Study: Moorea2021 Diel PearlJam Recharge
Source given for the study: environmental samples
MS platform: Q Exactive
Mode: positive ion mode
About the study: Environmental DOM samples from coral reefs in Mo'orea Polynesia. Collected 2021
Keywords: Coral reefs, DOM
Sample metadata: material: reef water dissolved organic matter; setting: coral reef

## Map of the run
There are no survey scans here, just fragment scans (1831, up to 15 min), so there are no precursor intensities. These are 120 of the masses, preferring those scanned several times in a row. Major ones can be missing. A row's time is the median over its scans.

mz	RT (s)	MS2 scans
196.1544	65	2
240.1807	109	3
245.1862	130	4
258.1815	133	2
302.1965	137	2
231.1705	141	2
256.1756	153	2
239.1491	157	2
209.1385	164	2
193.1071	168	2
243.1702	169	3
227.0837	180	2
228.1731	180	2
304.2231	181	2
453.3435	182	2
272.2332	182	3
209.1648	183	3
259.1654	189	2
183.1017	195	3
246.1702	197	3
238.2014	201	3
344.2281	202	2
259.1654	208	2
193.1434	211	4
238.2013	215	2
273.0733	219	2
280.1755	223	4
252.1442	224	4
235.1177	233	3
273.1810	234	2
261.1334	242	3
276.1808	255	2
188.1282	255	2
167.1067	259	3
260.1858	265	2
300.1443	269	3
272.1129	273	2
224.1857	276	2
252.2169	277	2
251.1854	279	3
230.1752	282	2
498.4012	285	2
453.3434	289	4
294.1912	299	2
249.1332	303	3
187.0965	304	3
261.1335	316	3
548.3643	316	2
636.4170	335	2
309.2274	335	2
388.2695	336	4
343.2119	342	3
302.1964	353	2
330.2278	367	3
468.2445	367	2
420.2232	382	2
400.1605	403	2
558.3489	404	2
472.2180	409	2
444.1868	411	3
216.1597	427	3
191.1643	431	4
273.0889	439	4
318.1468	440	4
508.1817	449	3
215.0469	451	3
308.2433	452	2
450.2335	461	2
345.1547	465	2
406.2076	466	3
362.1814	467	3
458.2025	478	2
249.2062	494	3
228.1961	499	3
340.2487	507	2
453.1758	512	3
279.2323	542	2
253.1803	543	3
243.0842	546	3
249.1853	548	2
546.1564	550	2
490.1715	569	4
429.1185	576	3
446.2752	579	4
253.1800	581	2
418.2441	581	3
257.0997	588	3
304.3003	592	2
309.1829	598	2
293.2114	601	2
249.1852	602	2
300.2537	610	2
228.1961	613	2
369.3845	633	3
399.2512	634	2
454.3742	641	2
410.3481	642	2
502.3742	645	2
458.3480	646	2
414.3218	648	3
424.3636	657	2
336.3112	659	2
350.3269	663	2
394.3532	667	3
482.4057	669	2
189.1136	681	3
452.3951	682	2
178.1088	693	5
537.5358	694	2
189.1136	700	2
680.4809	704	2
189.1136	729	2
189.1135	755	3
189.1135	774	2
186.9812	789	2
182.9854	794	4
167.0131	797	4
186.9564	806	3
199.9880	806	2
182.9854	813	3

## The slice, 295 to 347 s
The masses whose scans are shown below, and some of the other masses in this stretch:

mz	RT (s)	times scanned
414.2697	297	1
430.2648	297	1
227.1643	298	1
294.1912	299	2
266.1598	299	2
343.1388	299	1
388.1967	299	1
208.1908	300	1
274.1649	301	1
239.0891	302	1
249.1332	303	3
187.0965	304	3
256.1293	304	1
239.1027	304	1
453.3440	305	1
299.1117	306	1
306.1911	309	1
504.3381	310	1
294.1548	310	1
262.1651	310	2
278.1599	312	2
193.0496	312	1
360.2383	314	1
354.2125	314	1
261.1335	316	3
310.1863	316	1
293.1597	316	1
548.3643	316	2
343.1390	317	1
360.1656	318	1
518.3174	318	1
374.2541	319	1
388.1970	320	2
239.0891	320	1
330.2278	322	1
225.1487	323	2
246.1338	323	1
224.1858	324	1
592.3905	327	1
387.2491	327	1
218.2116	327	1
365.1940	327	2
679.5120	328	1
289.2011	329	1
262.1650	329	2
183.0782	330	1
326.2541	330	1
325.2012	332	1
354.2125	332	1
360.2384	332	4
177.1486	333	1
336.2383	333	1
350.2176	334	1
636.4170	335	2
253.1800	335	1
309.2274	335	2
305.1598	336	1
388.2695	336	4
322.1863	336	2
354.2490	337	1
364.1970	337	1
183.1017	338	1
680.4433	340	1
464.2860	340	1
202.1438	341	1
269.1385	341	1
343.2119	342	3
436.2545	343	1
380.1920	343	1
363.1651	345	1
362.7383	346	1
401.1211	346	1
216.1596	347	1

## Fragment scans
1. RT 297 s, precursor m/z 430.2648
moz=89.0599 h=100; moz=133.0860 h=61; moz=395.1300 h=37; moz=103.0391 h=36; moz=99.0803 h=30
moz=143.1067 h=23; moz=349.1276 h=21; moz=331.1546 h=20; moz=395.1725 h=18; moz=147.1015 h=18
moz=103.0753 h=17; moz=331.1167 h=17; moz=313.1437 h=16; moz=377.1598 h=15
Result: Ion C18H40NO10+, likely [M+NH4]+ of C18H36O10; structure open.
Assigned peaks: 147.1015 C7H15O3+; 143.1067 C8H15O2+; 133.0860 C6H13O3+; 103.0753 C5H11O2+; 103.0391 C4H7O3+; 99.0803 C6H11O+; 89.0599 C4H9O2+

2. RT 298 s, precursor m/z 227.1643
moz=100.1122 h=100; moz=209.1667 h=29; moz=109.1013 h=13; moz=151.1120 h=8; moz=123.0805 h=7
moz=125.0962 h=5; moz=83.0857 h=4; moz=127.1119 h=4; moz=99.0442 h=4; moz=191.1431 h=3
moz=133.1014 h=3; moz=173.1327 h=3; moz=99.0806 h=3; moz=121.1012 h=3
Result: Ion C13H23O3+, likely [M+H]+ of C13H22O3; structure open. Much of the strong signal is not assigned to this ion.

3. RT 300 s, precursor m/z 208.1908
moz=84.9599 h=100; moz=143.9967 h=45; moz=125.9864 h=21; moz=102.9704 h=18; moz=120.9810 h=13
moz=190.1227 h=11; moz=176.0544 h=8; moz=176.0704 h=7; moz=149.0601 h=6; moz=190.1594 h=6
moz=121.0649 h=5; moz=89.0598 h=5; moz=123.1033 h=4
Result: Ion formula probably C10H26NO3+. This spectrum alone may not be enough to confirm it. Much of the strong signal is not assigned to this ion.

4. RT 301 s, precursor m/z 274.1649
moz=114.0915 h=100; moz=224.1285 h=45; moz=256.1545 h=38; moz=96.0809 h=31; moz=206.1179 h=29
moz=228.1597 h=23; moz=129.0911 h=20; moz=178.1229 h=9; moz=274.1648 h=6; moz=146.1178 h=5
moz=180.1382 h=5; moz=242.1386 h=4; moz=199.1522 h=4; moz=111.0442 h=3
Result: [M+H]+ of C13H23NO5; best candidate, uncertain: 6-[(6-methoxy-6-oxohexyl)amino]-6-oxohexanoic acid, COC(=O)CCCCCNC(=O)CCCCC(=O)O. Class: Fatty Acyls.
Assigned peaks: 274.1648 C13H24NO5+ precursor; 256.1545 C13H22NO4+ (loss of H2O); 242.1386 C12H20NO4+ (loss of CH4O); 228.1597 C12H22NO3+ (loss of CH2O2); 224.1285 C12H18NO3+; 206.1179 C12H16NO2+; 180.1382 C11H18NO+ (loss of C2H6O4); 178.1229 C11H16NO+; 146.1178 C7H16NO2+; 129.0911 C7H13O2+; 114.0915 C6H12NO+; 96.0809 C6H10N+
Possible structures for C13H23NO5 [M+H]+ (probability): 6-[(6-methoxy-6-oxohexyl)amino]-6-oxohexanoic acid, COC(=O)CCCCCNC(=O)CCCCC(=O)O, p=67%; something else, p=33%

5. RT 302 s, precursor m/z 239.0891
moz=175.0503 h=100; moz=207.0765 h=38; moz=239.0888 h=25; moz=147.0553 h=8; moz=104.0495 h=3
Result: Ion formula C10H16NaO5+; adduct and structure open. This ion alone may not settle the call. Much of the strong signal is not assigned to this ion.

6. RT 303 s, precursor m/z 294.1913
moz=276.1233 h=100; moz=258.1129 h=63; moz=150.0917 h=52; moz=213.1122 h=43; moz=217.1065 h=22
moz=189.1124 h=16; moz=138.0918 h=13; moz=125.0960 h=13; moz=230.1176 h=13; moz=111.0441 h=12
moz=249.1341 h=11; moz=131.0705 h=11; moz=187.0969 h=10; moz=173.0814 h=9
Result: Ion formula probably C13H28NO6+. This scan alone may not settle the call.
Assigned peaks: 249.1341 C11H21O6+ (loss of C2H7N); 217.1065 C10H17O5+; 213.1122 C11H17O4+; 189.1124 C9H17O4+; 150.0917 C9H12NO+; 131.0705 C6H11O3+; 125.0960 C8H13O+; 111.0441 C6H7O2+

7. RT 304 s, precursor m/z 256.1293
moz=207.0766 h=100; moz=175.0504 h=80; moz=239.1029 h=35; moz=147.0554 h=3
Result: Ion C11H18N3O4+, likely [M+NH4]+ of C11H14N2O4; structure open. Class: Benzene and substituted derivatives.
Assigned peaks: 239.1029 C11H15N2O4+ (loss of NH3); 207.0766 C10H11N2O3+; 175.0504 C9H7N2O2+
Possible structures for C11H14N2O4 [M+NH4]+ (probability): Obtucarbamate A, COC(=O)Nc1ccc(C)c(NC(=O)OC)c1, p=21%; Obtucarbamate B, COC(=O)Nc1cccc(NC(=O)OC)c1C, p=4%; something else, p=75%

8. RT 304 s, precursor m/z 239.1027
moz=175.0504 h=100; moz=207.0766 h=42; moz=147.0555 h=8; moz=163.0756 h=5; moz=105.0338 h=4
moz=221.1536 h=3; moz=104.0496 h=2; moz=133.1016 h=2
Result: Comes out with scan 7, and together they fit one molecule, C11H14N2O4, as [M+NH4]+ there and [M+H]+ here. So this ion is probably C11H15N2O4+.
Assigned peaks: 207.0766 C10H11N2O3+ (loss of CH4O); 175.0504 C9H7N2O2+; 163.0756 C10H11O2+ (loss of CH4N2O2); 147.0555 C8H7N2O+ (loss of C3H8O3)
Possible structures for C11H14N2O4 [M+H]+ (probability): Obtucarbamate A, COC(=O)Nc1ccc(C)c(NC(=O)OC)c1, p=18%; Obtucarbamate B, COC(=O)Nc1cccc(NC(=O)OC)c1C, p=7%; something else, p=75%

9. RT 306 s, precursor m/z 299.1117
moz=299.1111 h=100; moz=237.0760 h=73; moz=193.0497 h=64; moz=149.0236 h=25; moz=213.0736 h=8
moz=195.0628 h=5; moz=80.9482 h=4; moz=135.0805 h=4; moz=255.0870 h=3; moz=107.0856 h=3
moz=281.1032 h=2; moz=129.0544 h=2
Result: [M+H]+ of C14H18O7; best candidate, uncertain: O=C(OCCO)c1ccc(C(=O)OCCOCCO)cc1. Class: Benzene and substituted derivatives.
Assigned peaks: 299.1111 C14H19O7+ precursor; 255.0870 C12H15O6+ (loss of C2H4O); 237.0760 C12H13O5+ (loss of C2H6O2); 193.0497 C10H9O4+; 149.0236 C8H5O3+; 135.0805 C9H11O+
Possible structures for C14H18O7 [M+H]+ (probability): O=C(OCCO)c1ccc(C(=O)OCCOCCO)cc1, p=65%; something else, p=35%

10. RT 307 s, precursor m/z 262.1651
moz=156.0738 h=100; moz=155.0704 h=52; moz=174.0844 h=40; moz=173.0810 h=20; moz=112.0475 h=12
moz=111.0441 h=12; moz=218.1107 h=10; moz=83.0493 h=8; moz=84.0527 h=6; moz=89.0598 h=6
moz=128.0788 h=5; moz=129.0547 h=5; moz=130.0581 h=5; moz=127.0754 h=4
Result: Ion formula probably C12H24NO5+. This scan alone may not settle the call. Much of the strong signal is not assigned to this ion.

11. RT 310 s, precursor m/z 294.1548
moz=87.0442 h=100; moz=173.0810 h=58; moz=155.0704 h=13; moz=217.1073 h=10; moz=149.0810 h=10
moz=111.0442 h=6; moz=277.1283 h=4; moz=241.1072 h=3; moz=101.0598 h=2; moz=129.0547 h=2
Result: Ion C12H24NO7+, likely [M+NH4]+ of C12H20O7; structure open. Class: Carboxylic acids and derivatives.
Assigned peaks: 217.1073 C10H17O5+ (loss of C2H7NO2); 173.0810 C8H13O4+; 155.0704 C8H11O3+; 149.0810 C6H13O4+; 111.0442 C6H7O2+; 87.0442 C4H7O2+
Possible structures for C12H20O7 [M+NH4]+ (probability): 6-[2-(2-acetyloxyethoxy)ethoxy]-6-oxohexanoic acid, CC(=O)OCCOCCOC(=O)CCCCC(=O)O (in silico), p=14%; something else, p=86%

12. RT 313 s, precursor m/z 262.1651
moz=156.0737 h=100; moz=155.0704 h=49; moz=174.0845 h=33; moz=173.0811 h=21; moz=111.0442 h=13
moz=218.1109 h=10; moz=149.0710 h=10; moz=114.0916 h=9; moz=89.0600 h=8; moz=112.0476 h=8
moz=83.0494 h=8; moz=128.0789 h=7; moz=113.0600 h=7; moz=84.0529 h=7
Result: Ion formula C12H24NO5+; adduct and structure open. This scan alone may not settle the call. Much of the strong signal is not assigned to this ion.

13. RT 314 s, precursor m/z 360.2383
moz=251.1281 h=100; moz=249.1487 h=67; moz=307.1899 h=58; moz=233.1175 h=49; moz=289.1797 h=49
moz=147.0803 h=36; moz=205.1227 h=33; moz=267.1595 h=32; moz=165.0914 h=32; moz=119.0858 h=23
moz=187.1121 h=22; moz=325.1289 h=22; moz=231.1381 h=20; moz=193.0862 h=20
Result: Ion C18H34NO6+, likely [M+NH4]+ of C18H30O6; structure open.
Assigned peaks: 307.1899 C18H27O4+ (loss of 2 H2O + NH3); 289.1797 C18H25O3+; 267.1595 C15H23O4+; 249.1487 C15H21O3+; 231.1381 C15H19O2+; 193.0862 C11H13O3+; 187.1121 C13H15O+; 165.0914 C10H13O2+; 147.0803 C10H11O+; 119.0858 C9H11+

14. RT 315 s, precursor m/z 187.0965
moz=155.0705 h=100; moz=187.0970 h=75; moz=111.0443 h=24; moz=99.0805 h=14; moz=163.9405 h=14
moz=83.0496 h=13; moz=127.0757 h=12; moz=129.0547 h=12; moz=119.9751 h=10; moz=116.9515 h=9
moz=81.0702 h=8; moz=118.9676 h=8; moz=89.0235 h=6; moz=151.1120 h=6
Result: Ion C9H15O4+, likely [M+H]+ of C9H14O4; structure open.
Assigned peaks: 187.0970 C9H15O4+ precursor; 155.0705 C8H11O3+ (loss of CH4O); 129.0547 C6H9O3+ (loss of C3H6O); 127.0757 C7H11O2+ (loss of C2H4O2); 111.0443 C6H7O2+ (loss of C3H8O2); 99.0805 C6H11O+ (loss of C3H4O3); 89.0235 C3H5O3+ (loss of C6H10O); 83.0496 C5H7O+; 81.0702 C6H9+

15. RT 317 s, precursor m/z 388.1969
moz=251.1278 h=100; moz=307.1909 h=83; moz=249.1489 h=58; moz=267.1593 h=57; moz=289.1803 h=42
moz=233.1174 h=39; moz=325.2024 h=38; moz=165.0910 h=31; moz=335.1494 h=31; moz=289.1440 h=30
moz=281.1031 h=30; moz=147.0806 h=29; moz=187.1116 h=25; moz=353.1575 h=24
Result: Ion C18H30NO8+, likely [M+NH4]+ of C18H26O8; structure open.
Assigned peaks: 335.1494 C18H23O6+ (loss of 2 H2O + NH3); 289.1440 C17H21O4+; 267.1593 C15H23O4+; 251.1278 C14H19O4+; 249.1489 C15H21O3+; 187.1116 C13H15O+; 165.0910 C10H13O2+; 147.0806 C10H11O+

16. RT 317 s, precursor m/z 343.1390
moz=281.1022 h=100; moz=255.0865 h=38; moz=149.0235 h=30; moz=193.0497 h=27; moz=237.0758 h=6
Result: Ion C16H23O8+, likely [M+H]+ of C16H22O8; structure open. Class: Benzene and substituted derivatives.
Assigned peaks: 281.1022 C14H17O6+ (loss of C2H6O2); 255.0865 C12H15O6+ (loss of C4H8O2); 237.0758 C12H13O5+; 193.0497 C10H9O4+; 149.0235 C8H5O3+
Possible structures for C16H22O8 [M+H]+ (probability): bis[2-(2-hydroxyethoxy)ethyl] benzene-1,3-dicarboxylate, O=C(OCCOCCO)c1cccc(C(=O)OCCOCCO)c1, p=11%; bis[2-(2-hydroxyethoxy)ethyl] benzene-1,4-dicarboxylate, O=C(OCCOCCO)c1ccc(C(=O)OCCOCCO)cc1, p=10%; something else, p=79%

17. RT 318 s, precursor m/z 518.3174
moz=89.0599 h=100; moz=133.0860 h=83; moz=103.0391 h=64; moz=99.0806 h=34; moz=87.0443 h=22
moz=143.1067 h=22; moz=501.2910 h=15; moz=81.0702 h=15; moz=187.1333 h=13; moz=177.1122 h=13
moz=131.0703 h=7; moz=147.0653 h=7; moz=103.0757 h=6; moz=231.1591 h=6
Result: Ion C22H48NO12+, likely [M+NH4]+ of C22H44O12; structure open.
Assigned peaks: 501.2910 C22H45O12+ (loss of NH3); 231.1591 C12H23O4+; 187.1333 C10H19O3+; 177.1122 C8H17O4+; 147.0653 C6H11O4+; 143.1067 C8H15O2+; 133.0860 C6H13O3+; 131.0703 C6H11O3+; 103.0757 C5H11O2+; 103.0391 C4H7O3+; 99.0806 C6H11O+; 89.0599 C4H9O2+; 87.0443 C4H7O2+; 81.0702 C6H9+

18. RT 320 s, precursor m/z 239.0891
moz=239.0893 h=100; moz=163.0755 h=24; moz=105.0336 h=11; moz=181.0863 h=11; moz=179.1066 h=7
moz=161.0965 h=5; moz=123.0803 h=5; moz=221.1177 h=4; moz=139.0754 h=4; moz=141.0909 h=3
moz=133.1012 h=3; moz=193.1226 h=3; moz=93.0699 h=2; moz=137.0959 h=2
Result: Ion formula probably C10H16NaO5+.
Assigned peaks: 239.0893 C10H16NaO5+ precursor; 181.0863 C10H13O3+; 163.0755 C10H11O2+; 141.0909 C8H13O2+ (loss of C2H3NaO3); 139.0754 C8H11O2+; 137.0959 C9H13O+; 123.0803 C8H11O+; 105.0336 C7H5O+; 93.0699 C7H9+

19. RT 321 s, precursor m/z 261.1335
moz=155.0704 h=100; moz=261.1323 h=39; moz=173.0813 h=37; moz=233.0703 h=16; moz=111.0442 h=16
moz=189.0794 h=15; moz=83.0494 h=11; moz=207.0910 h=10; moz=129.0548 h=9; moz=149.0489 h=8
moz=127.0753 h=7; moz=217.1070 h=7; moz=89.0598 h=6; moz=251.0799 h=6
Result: Reads as magnesium adduct ion (MgC12H19N3O2+).

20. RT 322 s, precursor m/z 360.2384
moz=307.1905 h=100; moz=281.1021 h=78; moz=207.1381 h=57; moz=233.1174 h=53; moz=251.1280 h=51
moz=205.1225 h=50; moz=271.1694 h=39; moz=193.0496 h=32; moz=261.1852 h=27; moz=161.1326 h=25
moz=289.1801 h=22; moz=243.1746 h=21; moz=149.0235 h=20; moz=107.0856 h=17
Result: Ion C18H34NO6+, likely [M+NH4]+ of C18H30O6; structure open.
Assigned peaks: 307.1905 C18H27O4+ (loss of 2 H2O + NH3); 289.1801 C18H25O3+; 271.1694 C18H23O2+; 261.1852 C17H25O2+; 243.1746 C17H23O+; 193.0496 C10H9O4+; 161.1326 C12H17+; 149.0235 C8H5O3+; 107.0856 C8H11+

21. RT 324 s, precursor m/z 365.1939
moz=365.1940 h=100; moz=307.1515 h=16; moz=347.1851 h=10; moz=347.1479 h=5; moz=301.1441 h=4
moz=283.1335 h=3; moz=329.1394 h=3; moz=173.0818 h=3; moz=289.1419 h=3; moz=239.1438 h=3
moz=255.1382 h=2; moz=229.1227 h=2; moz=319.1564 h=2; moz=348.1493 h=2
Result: Ion C18H30NaO6+, likely [M+Na]+ of C18H30O6; structure open.
Assigned peaks: 365.1940 C18H30NaO6+ precursor; 347.1851 C18H28NaO5+ (loss of H2O); 307.1515 C15H24NaO5+ (loss of C3H6O); 289.1419 C15H22NaO4+ (loss of C3H8O2); 255.1382 C17H19O2+; 239.1438 C17H19O+; 229.1227 C15H17O2+; 173.0818 C8H13O4+

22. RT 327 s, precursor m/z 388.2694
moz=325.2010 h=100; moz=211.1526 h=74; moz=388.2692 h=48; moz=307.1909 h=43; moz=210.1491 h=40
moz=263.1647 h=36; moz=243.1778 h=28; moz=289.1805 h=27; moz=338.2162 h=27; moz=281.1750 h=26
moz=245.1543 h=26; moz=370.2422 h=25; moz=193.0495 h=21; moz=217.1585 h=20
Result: Ion formula probably C20H38NO6+. This scan alone may not settle the call.

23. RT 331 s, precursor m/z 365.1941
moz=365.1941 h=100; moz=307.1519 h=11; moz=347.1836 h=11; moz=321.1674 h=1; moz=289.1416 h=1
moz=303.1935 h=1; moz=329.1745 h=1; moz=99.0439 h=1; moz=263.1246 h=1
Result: Ion C18H30NaO6+, likely [M+Na]+ of C18H30O6; structure open.
Assigned peaks: 365.1941 C18H30NaO6+ precursor; 347.1836 C18H28NaO5+ (loss of H2O); 321.1674 C16H26NaO5+ (loss of C2H4O); 307.1519 C15H24NaO5+ (loss of C3H6O); 303.1935 C17H28NaO3+ (loss of CH2O3); 289.1416 C15H22NaO4+ (loss of C3H8O2); 263.1246 C13H20NaO4+; 99.0439 C5H7O2+
Possible structures for C18H30O6 [M+Na]+ (probability): 2,3-Dinor-TXB2 (LMFA03030003), CCCCCC(O)C=CC1OC(O)CC(O)C1CC=CCC(=O)O, p=6%; 2,3-Dinor-6-keto-prostaglandin F1 a, CCCCCC(O)C=CC1C(O)CC(O)C1CC(=O)CCC(=O)O, p=5%; something else, p=89%

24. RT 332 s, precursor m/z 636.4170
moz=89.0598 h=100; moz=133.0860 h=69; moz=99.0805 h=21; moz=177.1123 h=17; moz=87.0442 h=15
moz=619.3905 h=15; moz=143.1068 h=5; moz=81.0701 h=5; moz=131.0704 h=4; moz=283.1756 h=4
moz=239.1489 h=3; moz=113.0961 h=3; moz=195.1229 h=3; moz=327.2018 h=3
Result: Ion C28H62NO14+, likely [M+NH4]+ of C28H58O14; structure open.
Assigned peaks: 619.3905 C28H59O14+ (loss of NH3); 177.1123 C8H17O4+; 143.1068 C8H15O2+; 133.0860 C6H13O3+; 131.0704 C6H11O3+; 99.0805 C6H11O+; 89.0598 C4H9O2+; 87.0442 C4H7O2+; 81.0701 C6H9+

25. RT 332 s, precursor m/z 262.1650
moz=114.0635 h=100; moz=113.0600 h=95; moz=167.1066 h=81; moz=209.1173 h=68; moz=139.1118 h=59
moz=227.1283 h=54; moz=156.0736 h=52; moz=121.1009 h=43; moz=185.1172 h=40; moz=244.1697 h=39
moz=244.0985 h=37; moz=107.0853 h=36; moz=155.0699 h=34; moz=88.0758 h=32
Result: Ion formula C12H24NO5+; adduct and structure open. This scan alone may not settle the call.
Assigned peaks: 227.1283 C12H19O4+ (loss of H2O + NH3); 209.1173 C12H17O3+ (loss of 2 H2O + NH3); 185.1172 C10H17O3+ (loss of C2H7NO2); 167.1066 C10H15O2+; 139.1118 C9H15O+; 121.1009 C9H13+; 113.0600 C6H9O2+; 107.0853 C8H11+

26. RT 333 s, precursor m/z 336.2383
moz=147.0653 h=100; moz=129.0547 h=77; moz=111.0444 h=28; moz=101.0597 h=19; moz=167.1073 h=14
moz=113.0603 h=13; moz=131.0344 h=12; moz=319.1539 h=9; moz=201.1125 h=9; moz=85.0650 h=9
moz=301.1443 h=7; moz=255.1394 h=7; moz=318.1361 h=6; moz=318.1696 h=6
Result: Ion C16H34NO6+, likely [M+NH4]+ of C16H30O6; structure open.
Assigned peaks: 167.1073 C10H15O2+; 147.0653 C6H11O4+; 131.0344 C5H7O4+; 129.0547 C6H9O3+; 113.0603 C6H9O2+; 111.0444 C6H7O2+; 101.0597 C5H9O2+; 85.0650 C5H9O+

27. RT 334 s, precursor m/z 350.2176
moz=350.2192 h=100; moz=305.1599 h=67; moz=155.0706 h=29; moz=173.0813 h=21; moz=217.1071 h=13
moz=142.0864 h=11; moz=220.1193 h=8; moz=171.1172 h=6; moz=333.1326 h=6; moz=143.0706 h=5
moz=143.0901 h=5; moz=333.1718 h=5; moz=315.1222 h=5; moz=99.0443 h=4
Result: Mass differences fit C2H7N to 305.1599. Tentative formulas, best first: C16H32NO7+, score 0.68. Assuming C16H32NO7+: fragment formulas: 305.1599 C14H25O7+, 220.1193 C9H18NO5+, 217.1071 C10H17O5+, 173.0813 C8H13O4+, 171.1172 C13H15+, 155.0706 C8H11O3+, 143.0706 C7H11O3+, 99.0443 C5H7O2+.

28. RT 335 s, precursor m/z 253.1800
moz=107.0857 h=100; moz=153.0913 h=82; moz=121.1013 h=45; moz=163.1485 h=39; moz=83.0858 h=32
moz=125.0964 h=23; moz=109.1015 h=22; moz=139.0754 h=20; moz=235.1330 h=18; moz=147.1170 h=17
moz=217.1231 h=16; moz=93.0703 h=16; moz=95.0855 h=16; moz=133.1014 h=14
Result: Ion formula C15H25O3+; adduct and structure open.
Assigned peaks: 163.1485 C12H19+ (loss of C3H6O3); 153.0913 C9H13O2+; 147.1170 C11H15+; 139.0754 C8H11O2+; 133.1014 C10H13+; 125.0964 C8H13O+; 121.1013 C9H13+; 109.1015 C8H13+; 107.0857 C8H11+; 95.0855 C7H11+; 93.0703 C7H9+; 83.0858 C6H11+

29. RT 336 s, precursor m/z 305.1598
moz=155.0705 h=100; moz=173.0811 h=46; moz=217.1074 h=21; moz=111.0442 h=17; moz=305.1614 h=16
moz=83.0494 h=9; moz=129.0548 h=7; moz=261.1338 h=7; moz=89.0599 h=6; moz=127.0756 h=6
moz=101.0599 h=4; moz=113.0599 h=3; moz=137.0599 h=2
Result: Ion formula C14H25O7+; adduct and structure open.
Assigned peaks: 305.1614 C14H25O7+ precursor; 261.1338 C12H21O6+ (loss of C2H4O); 217.1074 C10H17O5+ (loss of C4H8O2); 173.0811 C8H13O4+; 155.0705 C8H11O3+; 129.0548 C6H9O3+; 127.0756 C7H11O2+; 111.0442 C6H7O2+; 89.0599 C4H9O2+; 83.0494 C5H7O+

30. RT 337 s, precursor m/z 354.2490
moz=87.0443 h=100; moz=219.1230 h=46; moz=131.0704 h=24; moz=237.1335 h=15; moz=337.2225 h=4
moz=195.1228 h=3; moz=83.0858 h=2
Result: Ion C16H36NO7+, likely [M+NH4]+ of C16H32O7; structure open.
Assigned peaks: 337.2225 C16H33O7+ (loss of NH3); 237.1335 C10H21O6+; 131.0704 C6H11O3+; 87.0443 C4H7O2+

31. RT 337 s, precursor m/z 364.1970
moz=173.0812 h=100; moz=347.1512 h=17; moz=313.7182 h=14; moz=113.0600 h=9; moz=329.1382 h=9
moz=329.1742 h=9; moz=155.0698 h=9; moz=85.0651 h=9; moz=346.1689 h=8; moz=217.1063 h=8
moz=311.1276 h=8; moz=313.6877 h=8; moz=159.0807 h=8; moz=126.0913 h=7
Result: Low-mass fragments fit 113.0600 C6H9O2+, 85.0651 C5H9O+. Tentative formulas, best first: C16H30NO8+, score 0.48.

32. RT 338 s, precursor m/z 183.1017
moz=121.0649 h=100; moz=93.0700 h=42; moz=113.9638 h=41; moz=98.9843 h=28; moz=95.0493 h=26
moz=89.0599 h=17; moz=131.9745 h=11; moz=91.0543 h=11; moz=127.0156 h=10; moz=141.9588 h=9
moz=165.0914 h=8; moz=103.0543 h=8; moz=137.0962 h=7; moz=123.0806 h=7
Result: Ion C10H15O3+, likely [M+H]+ of C10H14O3; structure open.
Assigned peaks: 165.0914 C10H13O2+ (loss of H2O); 137.0962 C9H13O+ (loss of CH2O2); 123.0806 C8H11O+ (loss of C2H4O2); 121.0649 C8H9O+ (loss of C2H6O2); 103.0543 C8H7+; 95.0493 C6H7O+ (loss of C4H8O2); 93.0700 C7H9+ (loss of C3H6O3); 91.0543 C7H7+ (loss of C3H8O3); 89.0599 C4H9O2+ (loss of C6H6O)
Possible structures for C10H14O3 [M+H]+ (probability): 2-(2-phenoxyethoxy)ethanol, OCCOCCOc1ccccc1, p=10%; something else, p=90%

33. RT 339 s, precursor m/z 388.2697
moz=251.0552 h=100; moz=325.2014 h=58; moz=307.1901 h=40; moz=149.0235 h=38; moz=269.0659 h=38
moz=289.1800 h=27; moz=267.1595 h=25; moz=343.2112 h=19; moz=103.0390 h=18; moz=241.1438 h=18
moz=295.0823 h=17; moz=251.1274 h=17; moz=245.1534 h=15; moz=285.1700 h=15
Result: Ion formula probably C20H38NO6+. This scan alone may not settle the call.
Assigned peaks: 343.2112 C18H31O6+ (loss of C2H7N); 325.2014 C18H29O5+; 307.1901 C18H27O4+; 289.1800 C18H25O3+; 285.1700 C15H25O5+; 241.1438 C13H21O4+; 149.0235 C8H5O3+; 103.0390 C4H7O3+

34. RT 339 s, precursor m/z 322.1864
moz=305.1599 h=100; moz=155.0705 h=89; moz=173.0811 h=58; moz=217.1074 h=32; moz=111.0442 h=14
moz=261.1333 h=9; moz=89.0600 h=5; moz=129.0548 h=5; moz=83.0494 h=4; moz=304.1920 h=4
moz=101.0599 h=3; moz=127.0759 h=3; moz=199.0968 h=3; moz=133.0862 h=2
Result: [M+NH4]+ of C14H24O7; best candidate, uncertain: 1,4,7,10,13-pentaoxacyclononadecane-14,19-dione, O=C1CCCCC(=O)OCCOCCOCCOCCO1.
Assigned peaks: 305.1599 C14H25O7+ (loss of NH3); 261.1333 C12H21O6+ (loss of C2H7NO); 217.1074 C10H17O5+; 173.0811 C8H13O4+; 155.0705 C8H11O3+; 129.0548 C6H9O3+; 111.0442 C6H7O2+; 89.0600 C4H9O2+; 83.0494 C5H7O+
Possible structures for C14H24O7 [M+NH4]+ (probability): 1,4,7,10,13-pentaoxacyclononadecane-14,19-dione, O=C1CCCCC(=O)OCCOCCOCCOCCO1, p=53%; something else, p=47%

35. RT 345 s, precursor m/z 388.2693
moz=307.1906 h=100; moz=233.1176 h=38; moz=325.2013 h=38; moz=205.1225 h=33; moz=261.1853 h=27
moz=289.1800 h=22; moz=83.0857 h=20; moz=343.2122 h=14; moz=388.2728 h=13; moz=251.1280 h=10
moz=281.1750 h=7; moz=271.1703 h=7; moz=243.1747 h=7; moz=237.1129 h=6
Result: Ion formula probably C20H38NO6+.
Assigned peaks: 388.2728 C20H38NO6+ precursor; 343.2122 C18H31O6+ (loss of C2H7N); 325.2013 C18H29O5+; 307.1906 C18H27O4+; 289.1800 C18H25O3+; 271.1703 C18H23O2+; 261.1853 C17H25O2+; 243.1747 C17H23O+; 205.1225 C13H17O2+; 83.0857 C6H11+

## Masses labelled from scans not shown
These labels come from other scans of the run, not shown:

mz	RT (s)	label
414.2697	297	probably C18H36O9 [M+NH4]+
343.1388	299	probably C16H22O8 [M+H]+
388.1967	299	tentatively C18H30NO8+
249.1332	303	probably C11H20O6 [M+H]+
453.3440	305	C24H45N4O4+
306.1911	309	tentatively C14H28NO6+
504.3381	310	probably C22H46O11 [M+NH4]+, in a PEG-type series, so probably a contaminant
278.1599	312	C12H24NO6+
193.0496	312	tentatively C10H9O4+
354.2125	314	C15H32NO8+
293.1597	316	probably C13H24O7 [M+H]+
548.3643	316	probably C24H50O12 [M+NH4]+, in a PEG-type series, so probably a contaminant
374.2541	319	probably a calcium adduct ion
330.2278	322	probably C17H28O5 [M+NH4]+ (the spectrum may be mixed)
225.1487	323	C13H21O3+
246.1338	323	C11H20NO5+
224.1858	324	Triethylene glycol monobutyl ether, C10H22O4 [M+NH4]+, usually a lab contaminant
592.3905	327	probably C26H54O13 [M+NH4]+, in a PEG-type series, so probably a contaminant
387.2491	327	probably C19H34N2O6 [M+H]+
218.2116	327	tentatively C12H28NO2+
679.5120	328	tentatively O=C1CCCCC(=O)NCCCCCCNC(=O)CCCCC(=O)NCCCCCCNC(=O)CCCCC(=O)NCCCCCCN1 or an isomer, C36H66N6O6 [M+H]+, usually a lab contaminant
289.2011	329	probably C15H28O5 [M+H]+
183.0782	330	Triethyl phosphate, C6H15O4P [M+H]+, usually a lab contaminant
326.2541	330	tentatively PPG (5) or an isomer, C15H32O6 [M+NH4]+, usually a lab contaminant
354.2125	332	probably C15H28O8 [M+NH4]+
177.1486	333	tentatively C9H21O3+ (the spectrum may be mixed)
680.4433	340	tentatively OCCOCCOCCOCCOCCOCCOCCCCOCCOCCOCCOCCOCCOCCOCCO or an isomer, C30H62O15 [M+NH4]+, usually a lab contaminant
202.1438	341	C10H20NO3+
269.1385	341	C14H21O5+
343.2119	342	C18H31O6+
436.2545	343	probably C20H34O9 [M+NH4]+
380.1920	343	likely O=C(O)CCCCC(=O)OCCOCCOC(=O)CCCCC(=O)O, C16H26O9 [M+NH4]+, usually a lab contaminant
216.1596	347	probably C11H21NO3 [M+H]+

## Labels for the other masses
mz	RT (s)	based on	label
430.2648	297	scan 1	probably C18H36O10 [M+NH4]+
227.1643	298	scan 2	probably C13H22O3 [M+H]+ (the spectrum may be mixed)
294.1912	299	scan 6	tentatively C13H28NO6+
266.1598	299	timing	probably [M+NH4]+ of the molecule that gives 249.1332 (C11H20O6)
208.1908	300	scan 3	tentatively C10H26NO3+ (the spectrum may be mixed)
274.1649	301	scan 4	tentatively 6-[(6-methoxy-6-oxohexyl)amino]-6-oxohexanoic acid, C13H23NO5 [M+H]+, usually a lab contaminant
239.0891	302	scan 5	probably C10H16NaO5+ (the spectrum may be mixed)
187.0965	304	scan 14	probably C9H14O4 [M+H]+
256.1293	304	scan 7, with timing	probably [M+NH4]+ of the molecule that gives 239.1027 (C11H14N2O4)
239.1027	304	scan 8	probably C11H14N2O4 [M+H]+
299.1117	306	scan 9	tentatively O=C(OCCO)c1ccc(C(=O)OCCOCCO)cc1, C14H18O7 [M+H]+, usually a lab contaminant
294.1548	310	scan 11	probably C12H20O7 [M+NH4]+
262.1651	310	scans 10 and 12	tentatively C12H24NO5+ (the spectrum may be mixed)
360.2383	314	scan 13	probably C18H30O6 [M+NH4]+
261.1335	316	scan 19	probably a magnesium adduct ion
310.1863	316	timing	probably [M+NH4]+ of the molecule that gives 293.1597 (C13H24O7)
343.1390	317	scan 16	probably C16H22O8 [M+H]+
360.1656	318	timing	probably [M+NH4]+ of the molecule that gives 343.1390 (C16H22O8)
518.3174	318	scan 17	probably C22H44O12 [M+NH4]+
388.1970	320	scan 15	probably C18H26O8 [M+NH4]+
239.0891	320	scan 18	tentatively C10H16NaO5+
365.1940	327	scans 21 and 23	probably C18H30O6 [M+Na]+
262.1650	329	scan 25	probably C12H24NO5+
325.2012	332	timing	probably [M+H-H2O]+ of the molecule that gives 360.2384 (C18H30O6)
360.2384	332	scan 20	probably C18H30O6 [M+NH4]+
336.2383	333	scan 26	probably C16H30O6 [M+NH4]+
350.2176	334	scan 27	unknown
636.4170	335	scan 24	probably C28H58O14 [M+NH4]+, in a PEG-type series, so probably a contaminant
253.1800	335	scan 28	C15H25O3+
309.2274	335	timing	probably [M+H]+ of the molecule that gives 326.2541 (tentatively PPG (5) or an isomer), usually a lab contaminant
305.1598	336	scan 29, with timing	probably [M+H]+ of the molecule that gives 322.1863 (C14H24O7), usually a lab contaminant
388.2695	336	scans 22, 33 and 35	tentatively C20H38NO6+
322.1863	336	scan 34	tentatively 1,4,7,10,13-pentaoxacyclononadecane-14,19-dione, C14H24O7 [M+NH4]+, usually a lab contaminant
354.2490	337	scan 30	probably C16H32O7 [M+NH4]+
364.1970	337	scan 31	unknown
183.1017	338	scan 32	probably C10H14O3 [M+H]+
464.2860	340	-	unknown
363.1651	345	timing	probably [M+H]+ of the molecule that gives 380.1920 (likely O=C(O)CCCCC(=O)OCCOCCOC(=O)CCCCC(=O)O), usually a lab contaminant
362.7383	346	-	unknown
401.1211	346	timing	probably [M+K]+ of the molecule that gives 380.1920 (likely O=C(O)CCCCC(=O)OCCOCCOC(=O)CCCCC(=O)O), usually a lab contaminant

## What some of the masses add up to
- At 303 s, 2 masses probably come from one molecule, C11H20O6: 249.1332 [M+H]+ and 266.1598 [M+NH4]+.
- At 304 s, 2 masses probably come from one molecule, C11H14N2O4: 239.1027 [M+H]+ and 256.1293 [M+NH4]+.
- At 316 s, 2 masses probably come from one molecule, C13H24O7: 293.1597 [M+H]+ and 310.1863 [M+NH4]+.
- At 317 s, 2 masses probably come from one molecule, C16H22O8: 343.1390 [M+H]+ and 360.1656 [M+NH4]+.
- At 330 s, 2 masses probably come from one molecule, tentatively PPG (5) or an isomer (C15H32O6), usually a lab contaminant: 326.2541 [M+NH4]+ and 309.2274 [M+H]+.
- At 332 s, 2 masses probably come from one molecule, C18H30O6: 360.2384 [M+NH4]+ and 325.2012 [M+H-H2O]+.
- At 336 s, 2 masses probably come from one molecule, tentatively 1,4,7,10,13-pentaoxacyclononadecane-14,19-dione (C14H24O7), usually a lab contaminant: 322.1863 [M+NH4]+ and 305.1598 [M+H]+.
- At 343 s, 3 masses probably come from one molecule, likely O=C(O)CCCCC(=O)OCCOCCOC(=O)CCCCC(=O)O (C16H26O9), usually a lab contaminant: 380.1920 [M+NH4]+, 363.1651 [M+H]+ and 401.1211 [M+K]+.